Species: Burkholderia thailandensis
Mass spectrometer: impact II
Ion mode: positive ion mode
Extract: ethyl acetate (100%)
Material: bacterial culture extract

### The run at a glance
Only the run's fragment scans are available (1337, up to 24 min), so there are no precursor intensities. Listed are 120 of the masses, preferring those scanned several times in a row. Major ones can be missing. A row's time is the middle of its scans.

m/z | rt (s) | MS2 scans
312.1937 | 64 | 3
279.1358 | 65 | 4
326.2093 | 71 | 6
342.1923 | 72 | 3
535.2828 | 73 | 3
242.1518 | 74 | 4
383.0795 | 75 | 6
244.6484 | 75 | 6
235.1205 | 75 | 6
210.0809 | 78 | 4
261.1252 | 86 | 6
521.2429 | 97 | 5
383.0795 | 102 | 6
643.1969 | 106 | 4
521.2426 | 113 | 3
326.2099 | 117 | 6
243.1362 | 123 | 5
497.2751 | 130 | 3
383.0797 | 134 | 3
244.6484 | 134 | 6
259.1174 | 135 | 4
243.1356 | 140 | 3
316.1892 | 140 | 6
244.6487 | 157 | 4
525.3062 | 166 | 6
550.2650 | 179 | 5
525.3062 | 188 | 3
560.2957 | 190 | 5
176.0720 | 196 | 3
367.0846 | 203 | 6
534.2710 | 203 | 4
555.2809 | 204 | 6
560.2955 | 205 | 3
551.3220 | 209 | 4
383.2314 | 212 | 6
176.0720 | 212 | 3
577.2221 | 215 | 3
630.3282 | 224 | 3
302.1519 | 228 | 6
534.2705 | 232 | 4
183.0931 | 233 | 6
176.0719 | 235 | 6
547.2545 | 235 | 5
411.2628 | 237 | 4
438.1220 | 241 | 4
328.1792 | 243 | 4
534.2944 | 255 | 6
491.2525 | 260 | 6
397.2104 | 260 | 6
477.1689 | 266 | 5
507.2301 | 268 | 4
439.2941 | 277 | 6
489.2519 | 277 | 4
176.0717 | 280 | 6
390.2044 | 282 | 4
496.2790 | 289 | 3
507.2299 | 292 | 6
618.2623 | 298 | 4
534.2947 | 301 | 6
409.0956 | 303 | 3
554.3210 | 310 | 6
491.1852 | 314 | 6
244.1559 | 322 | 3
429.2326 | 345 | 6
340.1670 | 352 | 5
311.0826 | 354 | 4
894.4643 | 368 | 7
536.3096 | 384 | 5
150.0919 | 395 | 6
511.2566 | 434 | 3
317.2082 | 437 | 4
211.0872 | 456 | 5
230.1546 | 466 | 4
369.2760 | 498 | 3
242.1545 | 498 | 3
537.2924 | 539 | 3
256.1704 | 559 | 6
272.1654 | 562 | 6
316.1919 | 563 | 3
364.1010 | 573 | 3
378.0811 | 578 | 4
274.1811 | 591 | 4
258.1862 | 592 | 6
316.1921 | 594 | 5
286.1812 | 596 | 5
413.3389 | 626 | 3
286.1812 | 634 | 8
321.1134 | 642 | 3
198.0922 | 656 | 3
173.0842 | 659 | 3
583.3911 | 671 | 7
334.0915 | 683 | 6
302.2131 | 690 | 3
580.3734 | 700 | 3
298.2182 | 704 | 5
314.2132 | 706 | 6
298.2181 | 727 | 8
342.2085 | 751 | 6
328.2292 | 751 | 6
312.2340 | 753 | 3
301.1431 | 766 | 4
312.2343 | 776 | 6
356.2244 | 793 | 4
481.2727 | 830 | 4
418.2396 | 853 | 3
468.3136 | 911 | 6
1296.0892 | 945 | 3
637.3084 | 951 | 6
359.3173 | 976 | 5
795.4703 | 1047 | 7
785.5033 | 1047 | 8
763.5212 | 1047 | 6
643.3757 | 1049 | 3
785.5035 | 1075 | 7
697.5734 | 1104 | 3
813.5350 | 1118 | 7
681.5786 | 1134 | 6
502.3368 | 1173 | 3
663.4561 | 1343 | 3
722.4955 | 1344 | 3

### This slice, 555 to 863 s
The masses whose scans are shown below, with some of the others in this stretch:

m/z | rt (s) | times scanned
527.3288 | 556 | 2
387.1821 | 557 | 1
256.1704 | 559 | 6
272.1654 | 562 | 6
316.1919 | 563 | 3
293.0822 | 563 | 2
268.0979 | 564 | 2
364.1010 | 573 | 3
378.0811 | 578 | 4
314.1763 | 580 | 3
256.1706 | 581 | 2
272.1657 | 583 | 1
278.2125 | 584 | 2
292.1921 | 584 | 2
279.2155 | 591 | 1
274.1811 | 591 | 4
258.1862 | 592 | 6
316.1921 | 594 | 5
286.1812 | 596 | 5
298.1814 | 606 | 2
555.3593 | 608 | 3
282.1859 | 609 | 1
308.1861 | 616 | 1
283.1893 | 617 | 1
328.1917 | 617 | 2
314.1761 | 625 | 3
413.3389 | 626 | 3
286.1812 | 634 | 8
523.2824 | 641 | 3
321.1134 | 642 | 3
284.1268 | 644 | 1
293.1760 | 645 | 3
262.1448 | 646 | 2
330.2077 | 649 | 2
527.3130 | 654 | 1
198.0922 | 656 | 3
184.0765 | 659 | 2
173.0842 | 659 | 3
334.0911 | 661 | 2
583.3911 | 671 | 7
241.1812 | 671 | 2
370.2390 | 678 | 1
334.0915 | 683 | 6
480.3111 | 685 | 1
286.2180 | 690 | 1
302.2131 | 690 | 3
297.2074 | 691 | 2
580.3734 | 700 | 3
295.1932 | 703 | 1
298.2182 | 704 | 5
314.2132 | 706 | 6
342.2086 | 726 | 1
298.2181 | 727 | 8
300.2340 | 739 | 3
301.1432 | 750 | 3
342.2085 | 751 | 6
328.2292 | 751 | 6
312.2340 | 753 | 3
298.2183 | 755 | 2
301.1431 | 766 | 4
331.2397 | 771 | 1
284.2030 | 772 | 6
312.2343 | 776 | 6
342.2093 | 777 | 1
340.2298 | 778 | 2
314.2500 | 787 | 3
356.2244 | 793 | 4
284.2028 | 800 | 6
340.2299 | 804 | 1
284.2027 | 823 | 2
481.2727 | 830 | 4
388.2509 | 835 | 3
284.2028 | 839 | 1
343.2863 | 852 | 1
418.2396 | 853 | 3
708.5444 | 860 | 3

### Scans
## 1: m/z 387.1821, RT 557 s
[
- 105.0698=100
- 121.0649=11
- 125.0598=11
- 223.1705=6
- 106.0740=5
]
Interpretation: Tentatively Cc1ccc(C2OC3COC(c4ccc(C)cc4)OC3C(C(O)CO)O2)cc1 (C22H26O6, [M+H]+).
Ranked candidates for C22H26O6 [M+H]+:
  Cc1ccc(C2OC3COC(c4ccc(C)cc4)OC3C(C(O)CO)O2)cc1: 65%
  Cc1ccccc1C1OC2COC(c3ccccc3C)OC2C(C(O)CO)O1: 3%
  other: 32%
Peaks:
  223.1705: C14H23O2+
  125.0598: C7H9O2+
  121.0649: C8H9O+
  105.0698: C8H9+

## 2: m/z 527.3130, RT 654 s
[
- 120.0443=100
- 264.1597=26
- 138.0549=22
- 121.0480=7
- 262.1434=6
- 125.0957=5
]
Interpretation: Best ion formula, uncertain: C30H43N2O6+.
Ranked candidates for C15H21NO3 [2M+H]+:
  N-octanoylanthranilic acid, CCCCCCCC(=O)Nc1ccccc1C(=O)O: 26%
  octanoyl 2-aminobenzoate, CCCCCCCC(=O)OC(=O)c1ccccc1N: 5%
  other: 69%
Peaks:
  264.1597: C15H22NO3+
  262.1434: C15H20NO3+
  138.0549: C7H8NO2+
  125.0957: C8H13O+
  120.0443: C7H6NO+

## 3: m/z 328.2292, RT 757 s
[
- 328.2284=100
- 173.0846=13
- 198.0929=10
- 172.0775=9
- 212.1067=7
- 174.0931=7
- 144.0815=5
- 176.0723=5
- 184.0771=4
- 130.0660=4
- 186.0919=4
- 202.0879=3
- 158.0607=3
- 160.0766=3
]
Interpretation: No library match. No confident formula. Low-mass fragments fit 144.0815 C10H10N+, 130.0660 C9H8N+.

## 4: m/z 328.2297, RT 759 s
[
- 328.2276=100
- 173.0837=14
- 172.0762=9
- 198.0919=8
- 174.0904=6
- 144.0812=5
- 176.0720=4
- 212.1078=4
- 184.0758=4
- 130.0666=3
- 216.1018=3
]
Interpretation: Ion C21H30NO2+, likely [M+H]+ of C21H29NO2; structure open. Likely class: Quinolines and derivatives.
Ranked candidates for C21H29NO2 [M+H]+:
  1-hydroxy-3-methyl-2-[(E)-undec-2-enyl]quinolin-4-one, CCCCCCCCC=CCc1c(C)c(=O)c2ccccc2n1O: 45%
  other: 55%
Peaks:
  328.2276: C21H30NO2+ (precursor)
  216.1018: C13H14NO2+
  212.1078: C14H14NO+
  198.0919: C13H12NO+
  184.0758: C12H10NO+
  176.0720: C10H10NO2+
  174.0904: C11H12NO+
  172.0762: C11H10NO+
  144.0812: C10H10N+
  130.0666: C9H8N+

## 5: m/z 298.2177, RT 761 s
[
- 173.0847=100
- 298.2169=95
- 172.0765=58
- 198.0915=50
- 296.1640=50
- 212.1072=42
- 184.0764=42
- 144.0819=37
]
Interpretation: Best formula C20H27NO as [M+H]+; not identified further.
Peaks:
  298.2169: C20H28NO+ (precursor)
  212.1072: C14H14NO+
  198.0915: C13H12NO+
  184.0764: C12H10NO+
  172.0765: C11H10NO+
  144.0819: C10H10N+

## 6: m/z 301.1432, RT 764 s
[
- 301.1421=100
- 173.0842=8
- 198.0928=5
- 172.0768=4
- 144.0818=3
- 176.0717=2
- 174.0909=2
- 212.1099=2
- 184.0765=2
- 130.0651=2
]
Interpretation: Reads as calcium adduct ion (CaC10H26N2O4Na+).

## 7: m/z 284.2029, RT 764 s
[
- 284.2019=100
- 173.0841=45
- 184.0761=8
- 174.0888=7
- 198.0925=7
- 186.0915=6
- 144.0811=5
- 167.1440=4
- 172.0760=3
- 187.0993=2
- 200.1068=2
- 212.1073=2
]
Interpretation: Ion C19H26NO+, likely [M+H]+ of C19H25NO; structure open. Likely class: Quinolines and derivatives.
Ranked candidates for C19H25NO [M+H]+:
  3-methyl-2-[(E)-non-2-enyl]-1H-quinolin-4-one, CCCCCCC=CCc1[nH]c2ccccc2c(=O)c1C: 55%
  2-methyl-3-[(Z)-non-2-enyl]-1H-quinolin-4-one, CCCCCCC=CCc1c(C)[nH]c2ccccc2c1=O: 6%
  other: 39%
Peaks:
  284.2019: C19H26NO+ (precursor)
  212.1073: C14H14NO+
  200.1068: C13H14NO+
  198.0925: C13H12NO+
  186.0915: C12H12NO+
  184.0761: C12H10NO+
  172.0760: C11H10NO+
  167.1440: C11H19O+
  144.0811: C10H10N+

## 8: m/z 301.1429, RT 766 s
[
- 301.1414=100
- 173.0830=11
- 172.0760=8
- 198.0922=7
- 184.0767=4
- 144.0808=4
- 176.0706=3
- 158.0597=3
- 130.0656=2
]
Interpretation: Reads as calcium adduct ion (CaC10H26N2O4Na+).

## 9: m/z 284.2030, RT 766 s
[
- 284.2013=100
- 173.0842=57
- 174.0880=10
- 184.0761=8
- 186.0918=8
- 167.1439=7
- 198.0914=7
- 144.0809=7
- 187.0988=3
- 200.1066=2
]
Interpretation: Ion C19H26NO+, likely [M+H]+ of C19H25NO; structure open.
Ranked candidates for C19H25NO [M+H]+:
  3-methyl-2-[(E)-non-2-enyl]-1H-quinolin-4-one, CCCCCCC=CCc1[nH]c2ccccc2c(=O)c1C: 54%
  2-methyl-3-[(Z)-non-2-enyl]-1H-quinolin-4-one, CCCCCCC=CCc1c(C)[nH]c2ccccc2c1=O: 6%
  other: 40%
Peaks:
  284.2013: C19H26NO+ (precursor)
  200.1066: C13H14NO+
  198.0914: C13H12NO+
  186.0918: C12H12NO+
  184.0761: C12H10NO+
  167.1439: C11H19O+
  144.0809: C10H10N+

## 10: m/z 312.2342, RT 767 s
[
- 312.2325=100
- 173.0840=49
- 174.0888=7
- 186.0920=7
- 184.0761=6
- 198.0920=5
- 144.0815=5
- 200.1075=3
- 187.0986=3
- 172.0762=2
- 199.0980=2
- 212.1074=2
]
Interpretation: [M+H]+ of C21H29NO; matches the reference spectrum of c1(C)c(CC=CCCCCCCCC)[nH]c2ccccc2c1=O. Chain isomers are possible.
Peaks:
  312.2325: C21H30NO+ (precursor)
  212.1074: C14H14NO+
  200.1075: C13H14NO+
  198.0920: C13H12NO+
  186.0920: C12H12NO+
  184.0761: C12H10NO+
  172.0762: C11H10NO+
  144.0815: C10H10N+

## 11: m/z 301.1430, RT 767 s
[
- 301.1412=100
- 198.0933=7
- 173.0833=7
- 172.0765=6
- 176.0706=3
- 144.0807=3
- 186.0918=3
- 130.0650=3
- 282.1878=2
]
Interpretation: Reads as calcium adduct ion (CaC10H26N2O4Na+).

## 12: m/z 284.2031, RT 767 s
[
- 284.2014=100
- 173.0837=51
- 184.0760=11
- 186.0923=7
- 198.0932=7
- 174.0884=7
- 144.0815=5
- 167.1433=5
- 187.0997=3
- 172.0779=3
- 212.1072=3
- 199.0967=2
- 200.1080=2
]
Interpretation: Ion C19H26NO+, likely [M+H]+ of C19H25NO; structure open. Likely class: Quinolines and derivatives.
Ranked candidates for C19H25NO [M+H]+:
  3-methyl-2-[(E)-non-2-enyl]-1H-quinolin-4-one, CCCCCCC=CCc1[nH]c2ccccc2c(=O)c1C: 55%
  2-methyl-3-[(Z)-non-2-enyl]-1H-quinolin-4-one, CCCCCCC=CCc1c(C)[nH]c2ccccc2c1=O: 6%
  other: 39%
Peaks:
  284.2014: C19H26NO+ (precursor)
  212.1072: C14H14NO+
  200.1080: C13H14NO+
  186.0923: C12H12NO+
  184.0760: C12H10NO+
  167.1433: C11H19O+
  144.0815: C10H10N+

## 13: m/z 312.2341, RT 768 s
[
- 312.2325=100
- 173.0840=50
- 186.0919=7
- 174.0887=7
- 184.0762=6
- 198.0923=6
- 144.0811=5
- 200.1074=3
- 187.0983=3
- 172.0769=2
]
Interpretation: Level 2: C21H29NO | [M+H]+ | c1cccc2[nH]c(CC=CCCCCCCCC)c(C)c(=O)c12 Chain isomers are possible.
Peaks:
  312.2325: C21H30NO+ (precursor)
  200.1074: C13H14NO+
  198.0923: C13H12NO+
  186.0919: C12H12NO+
  184.0762: C12H10NO+
  172.0769: C11H10NO+
  144.0811: C10H10N+

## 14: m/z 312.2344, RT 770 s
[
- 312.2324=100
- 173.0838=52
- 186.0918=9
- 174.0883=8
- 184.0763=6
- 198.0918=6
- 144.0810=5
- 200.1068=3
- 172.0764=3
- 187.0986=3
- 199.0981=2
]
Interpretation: Level 2: C21H29NO | [M+H]+ | CCCCCCCCC=CCc1[nH]c2ccccc2c(=O)c1C Chain, branch and double-bond positions are not determined.
Peaks:
  312.2324: C21H30NO+ (precursor)
  200.1068: C13H14NO+
  198.0918: C13H12NO+
  186.0918: C12H12NO+
  184.0763: C12H10NO+
  172.0764: C11H10NO+
  144.0810: C10H10N+

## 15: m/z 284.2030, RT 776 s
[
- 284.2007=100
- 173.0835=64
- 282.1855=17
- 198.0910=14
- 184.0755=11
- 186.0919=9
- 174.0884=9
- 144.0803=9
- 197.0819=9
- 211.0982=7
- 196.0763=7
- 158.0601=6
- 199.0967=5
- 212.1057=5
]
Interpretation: Ion C19H26NO+, likely [M+H]+ of C19H25NO; structure open. Likely class: Quinolines and derivatives.
Ranked candidates for C19H25NO [M+H]+:
  3-methyl-2-[(E)-non-2-enyl]-1H-quinolin-4-one, CCCCCCC=CCc1[nH]c2ccccc2c(=O)c1C: 53%
  2-methyl-3-[(Z)-non-2-enyl]-1H-quinolin-4-one, CCCCCCC=CCc1c(C)[nH]c2ccccc2c1=O: 6%
  other: 41%
Peaks:
  284.2007: C19H26NO+ (precursor)
  212.1057: C14H14NO+
  198.0910: C13H12NO+
  186.0919: C12H12NO+
  184.0755: C12H10NO+
  158.0601: C10H8NO+
  144.0803: C10H10N+

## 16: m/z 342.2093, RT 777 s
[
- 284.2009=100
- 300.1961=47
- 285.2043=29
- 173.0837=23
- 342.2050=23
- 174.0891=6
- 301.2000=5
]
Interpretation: Best ion formula, uncertain: C21H28NO3+. Likely class: Quinolines and derivatives.
Peaks:
  342.2050: C21H28NO3+ (precursor)
  300.1961: C19H26NO2+
  284.2009: C19H26NO+

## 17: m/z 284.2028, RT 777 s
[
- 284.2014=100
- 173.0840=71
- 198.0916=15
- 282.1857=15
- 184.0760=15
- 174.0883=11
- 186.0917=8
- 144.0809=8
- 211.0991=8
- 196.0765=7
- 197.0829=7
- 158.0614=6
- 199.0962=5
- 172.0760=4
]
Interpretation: Ion C19H26NO+, likely [M+H]+ of C19H25NO; structure open. Likely class: Quinolines and derivatives.
Ranked candidates for C19H25NO [M+H]+:
  3-methyl-2-[(E)-non-2-enyl]-1H-quinolin-4-one, CCCCCCC=CCc1[nH]c2ccccc2c(=O)c1C: 54%
  2-methyl-3-[(Z)-non-2-enyl]-1H-quinolin-4-one, CCCCCCC=CCc1c(C)[nH]c2ccccc2c1=O: 6%
  other: 40%
Peaks:
  284.2014: C19H26NO+ (precursor)
  198.0916: C13H12NO+
  186.0917: C12H12NO+
  184.0760: C12H10NO+
  172.0760: C11H10NO+
  158.0614: C10H8NO+
  144.0809: C10H10N+

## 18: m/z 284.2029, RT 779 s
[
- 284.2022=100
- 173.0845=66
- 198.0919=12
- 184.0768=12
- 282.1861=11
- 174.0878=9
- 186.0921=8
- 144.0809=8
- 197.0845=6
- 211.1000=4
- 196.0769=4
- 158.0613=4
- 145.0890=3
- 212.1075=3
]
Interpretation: Ion C19H26NO+, likely [M+H]+ of C19H25NO; structure open. Likely class: Quinolines and derivatives.
Ranked candidates for C19H25NO [M+H]+:
  3-methyl-2-[(E)-non-2-enyl]-1H-quinolin-4-one, CCCCCCC=CCc1[nH]c2ccccc2c(=O)c1C: 54%
  2-methyl-3-[(Z)-non-2-enyl]-1H-quinolin-4-one, CCCCCCC=CCc1c(C)[nH]c2ccccc2c1=O: 6%
  other: 40%
Peaks:
  284.2022: C19H26NO+ (precursor)
  212.1075: C14H14NO+
  198.0919: C13H12NO+
  186.0921: C12H12NO+
  184.0768: C12H10NO+
  158.0613: C10H8NO+
  144.0809: C10H10N+

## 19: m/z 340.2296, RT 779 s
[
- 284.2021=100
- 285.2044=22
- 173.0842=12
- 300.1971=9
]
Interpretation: Ion C22H30NO2+, likely [M+H]+ of C22H29NO2; structure open.
Ranked candidates for C22H29NO2 [M+H]+:
  [3-methyl-2-[(E)-non-2-enyl]quinolin-4-yl] propanoate, CCCCCCC=CCc1nc2ccccc2c(OC(=O)CC)c1C: 12%
  C#CCOCCCCCCCCCc1cc(=O)c2ccccc2n1C (in silico): 4%
  other: 84%
Peaks:
  300.1971: C19H26NO2+
  284.2021: C19H26NO+

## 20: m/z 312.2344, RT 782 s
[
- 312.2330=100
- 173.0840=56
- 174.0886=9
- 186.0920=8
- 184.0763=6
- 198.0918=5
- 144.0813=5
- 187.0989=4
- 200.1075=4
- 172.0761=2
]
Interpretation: Level 2: C21H29NO | [M+H]+ | c1(=O)c(C)c(CC=CCCCCCCCC)[nH]c2ccccc12 The spectrum does not place double bonds or branches.
Peaks:
  312.2330: C21H30NO+ (precursor)
  200.1075: C13H14NO+
  198.0918: C13H12NO+
  186.0920: C12H12NO+
  184.0763: C12H10NO+
  172.0761: C11H10NO+
  144.0813: C10H10N+

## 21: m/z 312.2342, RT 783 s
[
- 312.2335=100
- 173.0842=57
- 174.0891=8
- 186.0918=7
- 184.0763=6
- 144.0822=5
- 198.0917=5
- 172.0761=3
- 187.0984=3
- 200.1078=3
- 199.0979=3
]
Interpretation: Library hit: CCCCCCCCC=CCc1[nH]c2ccccc2c(=O)c1C; C21H29NO; [M+H]+. Branching and double-bond position are not determined by this spectrum.
Peaks:
  312.2335: C21H30NO+ (precursor)
  200.1078: C13H14NO+
  198.0917: C13H12NO+
  186.0918: C12H12NO+
  184.0763: C12H10NO+
  172.0761: C11H10NO+
  144.0822: C10H10N+

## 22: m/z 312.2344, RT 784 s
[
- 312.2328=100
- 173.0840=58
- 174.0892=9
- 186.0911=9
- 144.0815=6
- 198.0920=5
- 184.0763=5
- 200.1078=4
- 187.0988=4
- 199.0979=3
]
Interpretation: Level 2: C21H29NO | [M+H]+ | CCCCCCCCC=CCc1[nH]c2ccccc2c(=O)c1C Chain, branch and double-bond positions are not determined.
Peaks:
  312.2328: C21H30NO+ (precursor)
  200.1078: C13H14NO+
  198.0920: C13H12NO+
  186.0911: C12H12NO+
  184.0763: C12H10NO+
  144.0815: C10H10N+

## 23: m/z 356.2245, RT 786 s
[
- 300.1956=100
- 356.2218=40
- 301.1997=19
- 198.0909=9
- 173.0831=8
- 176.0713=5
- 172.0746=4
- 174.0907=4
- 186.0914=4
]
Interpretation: Best ion formula, uncertain: C22H30NO3+. Likely class: Quinolines and derivatives.
Peaks:
  356.2218: C22H30NO3+ (precursor)
  300.1956: C19H26NO2+
  198.0909: C13H12NO+
  186.0914: C12H12NO+
  176.0713: C10H10NO2+
  174.0907: C11H12NO+
  172.0746: C11H10NO+

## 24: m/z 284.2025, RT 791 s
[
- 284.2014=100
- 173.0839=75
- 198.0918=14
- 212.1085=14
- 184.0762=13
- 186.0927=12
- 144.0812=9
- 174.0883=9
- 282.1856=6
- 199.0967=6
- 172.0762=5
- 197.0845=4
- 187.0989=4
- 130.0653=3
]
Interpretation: Ion C19H26NO+, likely [M+H]+ of C19H25NO; structure open. Likely class: Quinolines and derivatives.
Ranked candidates for C19H25NO [M+H]+:
  3-methyl-2-[(E)-non-2-enyl]-1H-quinolin-4-one, CCCCCCC=CCc1[nH]c2ccccc2c(=O)c1C: 55%
  2-methyl-3-[(Z)-non-2-enyl]-1H-quinolin-4-one, CCCCCCC=CCc1c(C)[nH]c2ccccc2c1=O: 6%
  other: 39%
Peaks:
  284.2014: C19H26NO+ (precursor)
  212.1085: C14H14NO+
  198.0918: C13H12NO+
  186.0927: C12H12NO+
  184.0762: C12H10NO+
  172.0762: C11H10NO+
  144.0812: C10H10N+
  130.0653: C9H8N+

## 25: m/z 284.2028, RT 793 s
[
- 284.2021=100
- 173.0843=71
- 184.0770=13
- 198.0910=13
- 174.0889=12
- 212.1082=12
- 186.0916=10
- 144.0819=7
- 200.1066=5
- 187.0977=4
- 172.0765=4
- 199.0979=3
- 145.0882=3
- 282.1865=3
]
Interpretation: Ion C19H26NO+, likely [M+H]+ of C19H25NO; structure open.
Ranked candidates for C19H25NO [M+H]+:
  3-methyl-2-[(E)-non-2-enyl]-1H-quinolin-4-one, CCCCCCC=CCc1[nH]c2ccccc2c(=O)c1C: 55%
  2-methyl-3-[(Z)-non-2-enyl]-1H-quinolin-4-one, CCCCCCC=CCc1c(C)[nH]c2ccccc2c1=O: 6%
  other: 39%
Peaks:
  284.2021: C19H26NO+ (precursor)
  212.1082: C14H14NO+
  200.1066: C13H14NO+
  198.0910: C13H12NO+
  186.0916: C12H12NO+
  184.0770: C12H10NO+
  172.0765: C11H10NO+
  144.0819: C10H10N+

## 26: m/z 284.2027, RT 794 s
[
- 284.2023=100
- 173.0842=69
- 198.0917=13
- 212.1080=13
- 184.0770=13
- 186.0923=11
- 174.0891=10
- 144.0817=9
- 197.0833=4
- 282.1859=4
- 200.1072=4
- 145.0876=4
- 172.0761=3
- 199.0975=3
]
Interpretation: Ion C19H26NO+, likely [M+H]+ of C19H25NO; structure open. Likely class: Quinolines and derivatives.
Ranked candidates for C19H25NO [M+H]+:
  3-methyl-2-[(E)-non-2-enyl]-1H-quinolin-4-one, CCCCCCC=CCc1[nH]c2ccccc2c(=O)c1C: 55%
  2-methyl-3-[(Z)-non-2-enyl]-1H-quinolin-4-one, CCCCCCC=CCc1c(C)[nH]c2ccccc2c1=O: 6%
  other: 39%
Peaks:
  284.2023: C19H26NO+ (precursor)
  212.1080: C14H14NO+
  200.1072: C13H14NO+
  198.0917: C13H12NO+
  186.0923: C12H12NO+
  184.0770: C12H10NO+
  172.0761: C11H10NO+
  144.0817: C10H10N+

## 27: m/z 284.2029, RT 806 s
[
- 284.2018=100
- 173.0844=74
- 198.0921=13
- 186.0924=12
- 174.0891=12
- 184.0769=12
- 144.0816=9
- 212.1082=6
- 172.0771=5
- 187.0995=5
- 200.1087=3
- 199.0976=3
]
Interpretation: The ion is C19H26NO+. Likely class: Quinolines and derivatives.
Peaks:
  284.2018: C19H26NO+ (precursor)
  212.1082: C14H14NO+
  200.1087: C13H14NO+
  198.0921: C13H12NO+
  186.0924: C12H12NO+
  184.0769: C12H10NO+
  172.0771: C11H10NO+
  144.0816: C10H10N+

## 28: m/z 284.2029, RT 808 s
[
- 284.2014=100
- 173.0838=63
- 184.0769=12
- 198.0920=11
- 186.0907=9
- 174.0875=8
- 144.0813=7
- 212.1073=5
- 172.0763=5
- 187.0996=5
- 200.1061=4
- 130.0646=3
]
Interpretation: Ion C19H26NO+, likely [M+H]+ of C19H25NO; structure open. Likely class: Quinolines and derivatives.
Ranked candidates for C19H25NO [M+H]+:
  3-methyl-2-[(E)-non-2-enyl]-1H-quinolin-4-one, CCCCCCC=CCc1[nH]c2ccccc2c(=O)c1C: 55%
  2-methyl-3-[(Z)-non-2-enyl]-1H-quinolin-4-one, CCCCCCC=CCc1c(C)[nH]c2ccccc2c1=O: 6%
  other: 39%
Peaks:
  284.2014: C19H26NO+ (precursor)
  212.1073: C14H14NO+
  200.1061: C13H14NO+
  198.0920: C13H12NO+
  186.0907: C12H12NO+
  184.0769: C12H10NO+
  172.0763: C11H10NO+
  144.0813: C10H10N+
  130.0646: C9H8N+

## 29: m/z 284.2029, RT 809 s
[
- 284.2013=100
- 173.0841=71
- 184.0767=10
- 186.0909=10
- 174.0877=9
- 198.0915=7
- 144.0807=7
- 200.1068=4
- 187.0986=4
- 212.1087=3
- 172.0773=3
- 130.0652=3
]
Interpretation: Ion C19H26NO+, likely [M+H]+ of C19H25NO; structure open. Likely class: Quinolines and derivatives.
Ranked candidates for C19H25NO [M+H]+:
  3-methyl-2-[(E)-non-2-enyl]-1H-quinolin-4-one, CCCCCCC=CCc1[nH]c2ccccc2c(=O)c1C: 55%
  2-methyl-3-[(Z)-non-2-enyl]-1H-quinolin-4-one, CCCCCCC=CCc1c(C)[nH]c2ccccc2c1=O: 6%
  other: 39%
Peaks:
  284.2013: C19H26NO+ (precursor)
  212.1087: C14H14NO+
  200.1068: C13H14NO+
  198.0915: C13H12NO+
  186.0909: C12H12NO+
  184.0767: C12H10NO+
  172.0773: C11H10NO+
  144.0807: C10H10N+
  130.0652: C9H8N+

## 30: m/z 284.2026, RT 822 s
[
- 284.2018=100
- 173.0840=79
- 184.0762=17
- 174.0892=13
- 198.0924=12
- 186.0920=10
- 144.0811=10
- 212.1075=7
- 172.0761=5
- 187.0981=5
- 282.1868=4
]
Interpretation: Ion C19H26NO+, likely [M+H]+ of C19H25NO; structure open. Likely class: Quinolines and derivatives.
Ranked candidates for C19H25NO [M+H]+:
  3-methyl-2-[(E)-non-2-enyl]-1H-quinolin-4-one, CCCCCCC=CCc1[nH]c2ccccc2c(=O)c1C: 55%
  2-methyl-3-[(Z)-non-2-enyl]-1H-quinolin-4-one, CCCCCCC=CCc1c(C)[nH]c2ccccc2c1=O: 6%
  other: 39%
Peaks:
  284.2018: C19H26NO+ (precursor)
  212.1075: C14H14NO+
  198.0924: C13H12NO+
  186.0920: C12H12NO+
  184.0762: C12H10NO+
  172.0761: C11H10NO+
  144.0811: C10H10N+

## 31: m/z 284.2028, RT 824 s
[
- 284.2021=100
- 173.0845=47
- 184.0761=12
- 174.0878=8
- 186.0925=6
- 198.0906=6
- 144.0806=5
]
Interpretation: Ion C19H26NO+, likely [M+H]+ of C19H25NO; structure open. Likely class: Quinolines and derivatives.
Ranked candidates for C19H25NO [M+H]+:
  3-methyl-2-[(E)-non-2-enyl]-1H-quinolin-4-one, CCCCCCC=CCc1[nH]c2ccccc2c(=O)c1C: 54%
  2-methyl-3-[(Z)-non-2-enyl]-1H-quinolin-4-one, CCCCCCC=CCc1c(C)[nH]c2ccccc2c1=O: 6%
  other: 40%
Peaks:
  284.2021: C19H26NO+ (precursor)
  198.0906: C13H12NO+
  186.0925: C12H12NO+
  184.0761: C12H10NO+
  144.0806: C10H10N+

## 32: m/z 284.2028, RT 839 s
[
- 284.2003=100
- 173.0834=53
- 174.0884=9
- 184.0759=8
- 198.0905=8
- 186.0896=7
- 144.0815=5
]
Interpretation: Ion C19H26NO+, likely [M+H]+ of C19H25NO; structure open. Likely class: Quinolines and derivatives.
Ranked candidates for C19H25NO [M+H]+:
  3-methyl-2-[(E)-non-2-enyl]-1H-quinolin-4-one, CCCCCCC=CCc1[nH]c2ccccc2c(=O)c1C: 54%
  2-methyl-3-[(Z)-non-2-enyl]-1H-quinolin-4-one, CCCCCCC=CCc1c(C)[nH]c2ccccc2c1=O: 6%
  other: 40%
Peaks:
  284.2003: C19H26NO+ (precursor)
  198.0905: C13H12NO+
  184.0759: C12H10NO+
  144.0815: C10H10N+

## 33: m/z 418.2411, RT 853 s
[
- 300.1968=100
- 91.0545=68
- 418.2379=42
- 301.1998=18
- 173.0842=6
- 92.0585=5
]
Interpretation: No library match. Tentative formulas, best first: C24H36NO3S+ 0.09. Low-mass fragments fit 91.0545 C7H7+.

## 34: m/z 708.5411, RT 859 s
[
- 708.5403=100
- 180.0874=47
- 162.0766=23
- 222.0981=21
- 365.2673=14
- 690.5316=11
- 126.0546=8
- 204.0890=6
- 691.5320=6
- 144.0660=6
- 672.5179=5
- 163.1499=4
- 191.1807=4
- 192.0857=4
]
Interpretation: Formula C41H73NO8, ion [M+H]+. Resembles Bacteriohopanetetrol carbapseudopentose ether (CC(CCC(O)C(O)C(O)COC1C(N)C(O)C(O)C1(O)CO)C1CCC2(C)C1CCC1(C)C2CCC2C3(C)CCCC(C)(C)C3CCC21C) but not peak for peak; possibly an isomer. Compound class: Prenol lipids.
Peaks:
  708.5403: C41H74NO8+ (precursor)
  690.5316: C41H72NO7+
  222.0981: C8H16NO6+
  191.1807: C14H23+
  180.0874: C6H14NO5+
  162.0766: C6H12NO4+
  144.0660: C6H10NO3+
  126.0546: C6H8NO2+

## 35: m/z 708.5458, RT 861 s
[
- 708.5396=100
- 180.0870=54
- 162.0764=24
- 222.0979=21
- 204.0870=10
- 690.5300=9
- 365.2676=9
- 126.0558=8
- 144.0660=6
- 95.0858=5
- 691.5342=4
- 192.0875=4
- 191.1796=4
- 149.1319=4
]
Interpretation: C41H73NO8, [M+H]+: Bacteriohopanetetrol carbapseudopentose ether or an isomer (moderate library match). C(C)(CCC(O)C(O)C(O)COC1C(N)C(O)C(O)C1(O)CO)C1CCC2(C)C1CCC1(C)C2CCC2C3(C)CCCC(C)(C)C3CCC21C.
Peaks:
  708.5396: C41H74NO8+ (precursor)
  690.5300: C41H72NO7+
  222.0979: C8H16NO6+
  204.0870: C8H14NO5+
  191.1796: C14H23+
  180.0870: C6H14NO5+
  162.0764: C6H12NO4+
  149.1319: C11H17+
  144.0660: C6H10NO3+
  126.0558: C6H8NO2+
  95.0858: C7H11+

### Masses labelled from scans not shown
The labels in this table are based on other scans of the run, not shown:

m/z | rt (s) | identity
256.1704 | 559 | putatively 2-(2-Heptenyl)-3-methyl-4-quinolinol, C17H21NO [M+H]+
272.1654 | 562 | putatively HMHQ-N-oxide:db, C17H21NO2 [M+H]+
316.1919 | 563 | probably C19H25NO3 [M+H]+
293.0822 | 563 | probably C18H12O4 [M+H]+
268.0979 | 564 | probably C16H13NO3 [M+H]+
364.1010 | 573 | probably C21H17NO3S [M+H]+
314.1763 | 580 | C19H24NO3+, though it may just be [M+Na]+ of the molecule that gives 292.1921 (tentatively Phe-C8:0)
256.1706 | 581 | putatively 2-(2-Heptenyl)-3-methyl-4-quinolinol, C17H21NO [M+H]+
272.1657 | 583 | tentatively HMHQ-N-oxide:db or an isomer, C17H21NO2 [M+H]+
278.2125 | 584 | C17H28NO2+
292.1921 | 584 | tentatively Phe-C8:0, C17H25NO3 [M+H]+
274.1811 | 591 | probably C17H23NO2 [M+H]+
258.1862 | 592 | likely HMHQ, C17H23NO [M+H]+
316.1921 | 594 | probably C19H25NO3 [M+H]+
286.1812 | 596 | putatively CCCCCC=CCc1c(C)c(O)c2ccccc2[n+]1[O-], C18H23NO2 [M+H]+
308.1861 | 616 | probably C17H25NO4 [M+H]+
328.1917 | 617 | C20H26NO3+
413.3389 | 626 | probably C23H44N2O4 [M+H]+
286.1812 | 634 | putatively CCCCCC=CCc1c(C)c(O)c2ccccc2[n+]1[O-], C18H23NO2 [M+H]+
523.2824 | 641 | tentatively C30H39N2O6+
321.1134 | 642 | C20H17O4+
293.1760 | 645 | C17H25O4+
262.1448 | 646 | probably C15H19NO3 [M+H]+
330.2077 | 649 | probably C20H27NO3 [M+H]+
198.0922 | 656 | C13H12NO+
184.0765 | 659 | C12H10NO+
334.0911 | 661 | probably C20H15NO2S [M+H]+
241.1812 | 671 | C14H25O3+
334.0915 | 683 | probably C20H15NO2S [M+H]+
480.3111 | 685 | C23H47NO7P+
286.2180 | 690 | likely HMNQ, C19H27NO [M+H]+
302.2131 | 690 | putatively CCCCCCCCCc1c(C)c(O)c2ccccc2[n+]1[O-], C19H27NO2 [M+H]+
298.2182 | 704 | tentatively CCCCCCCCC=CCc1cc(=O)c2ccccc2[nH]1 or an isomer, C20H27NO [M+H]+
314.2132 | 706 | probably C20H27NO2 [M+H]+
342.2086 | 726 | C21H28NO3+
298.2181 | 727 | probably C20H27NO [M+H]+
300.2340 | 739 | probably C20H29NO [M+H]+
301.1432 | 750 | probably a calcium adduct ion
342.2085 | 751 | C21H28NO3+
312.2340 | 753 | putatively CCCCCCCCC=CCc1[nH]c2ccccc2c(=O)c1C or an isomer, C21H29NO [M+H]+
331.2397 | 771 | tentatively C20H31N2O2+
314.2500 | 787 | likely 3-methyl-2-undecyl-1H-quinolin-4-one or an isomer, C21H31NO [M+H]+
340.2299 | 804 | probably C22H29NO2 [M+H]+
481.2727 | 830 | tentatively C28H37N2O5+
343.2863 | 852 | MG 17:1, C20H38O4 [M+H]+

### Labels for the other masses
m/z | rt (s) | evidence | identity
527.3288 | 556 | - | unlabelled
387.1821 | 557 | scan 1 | tentatively Cc1ccc(C2OC3COC(c4ccc(C)cc4)OC3C(C(O)CO)O2)cc1, C22H26O6 [M+H]+
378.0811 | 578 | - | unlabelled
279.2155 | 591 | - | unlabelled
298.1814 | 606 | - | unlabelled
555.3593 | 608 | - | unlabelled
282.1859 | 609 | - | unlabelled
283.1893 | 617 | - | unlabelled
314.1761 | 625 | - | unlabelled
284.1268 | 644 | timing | probably [M+Na]+ of the molecule that gives 262.1448 (C15H19NO3)
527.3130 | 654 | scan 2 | tentatively C30H43N2O6+
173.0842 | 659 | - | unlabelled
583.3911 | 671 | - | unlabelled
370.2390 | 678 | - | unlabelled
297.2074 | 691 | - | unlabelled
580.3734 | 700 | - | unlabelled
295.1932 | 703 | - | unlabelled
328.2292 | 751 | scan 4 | probably C21H29NO2 [M+H]+
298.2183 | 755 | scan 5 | probably C20H27NO [M+H]+
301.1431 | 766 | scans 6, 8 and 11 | probably a calcium adduct ion
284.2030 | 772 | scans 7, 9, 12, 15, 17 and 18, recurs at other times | probably C19H25NO [M+H]+ (perhaps background, or a peak's tail)
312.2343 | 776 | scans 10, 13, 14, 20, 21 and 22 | putatively CCCCCCCCC=CCc1[nH]c2ccccc2c(=O)c1C or an isomer, C21H29NO [M+H]+
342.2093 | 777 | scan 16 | tentatively C21H28NO3+
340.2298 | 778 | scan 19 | probably C22H29NO2 [M+H]+
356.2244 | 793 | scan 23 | tentatively C22H30NO3+
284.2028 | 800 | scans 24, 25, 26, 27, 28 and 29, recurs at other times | probably C19H25NO [M+H]+ (perhaps background, or a peak's tail)
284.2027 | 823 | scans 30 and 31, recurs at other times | probably C19H25NO [M+H]+ (perhaps background, or a peak's tail)
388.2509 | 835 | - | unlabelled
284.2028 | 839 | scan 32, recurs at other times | probably C19H25NO [M+H]+ (perhaps background, or a peak's tail)
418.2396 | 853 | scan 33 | unlabelled
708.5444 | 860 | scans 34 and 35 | tentatively Bacteriohopanetetrol carbapseudopentose ether or an isomer, C41H73NO8 [M+H]+

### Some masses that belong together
- At 646 s, 2 masses probably come from one molecule, C15H19NO3: 262.1448 [M+H]+ and 284.1268 [M+Na]+.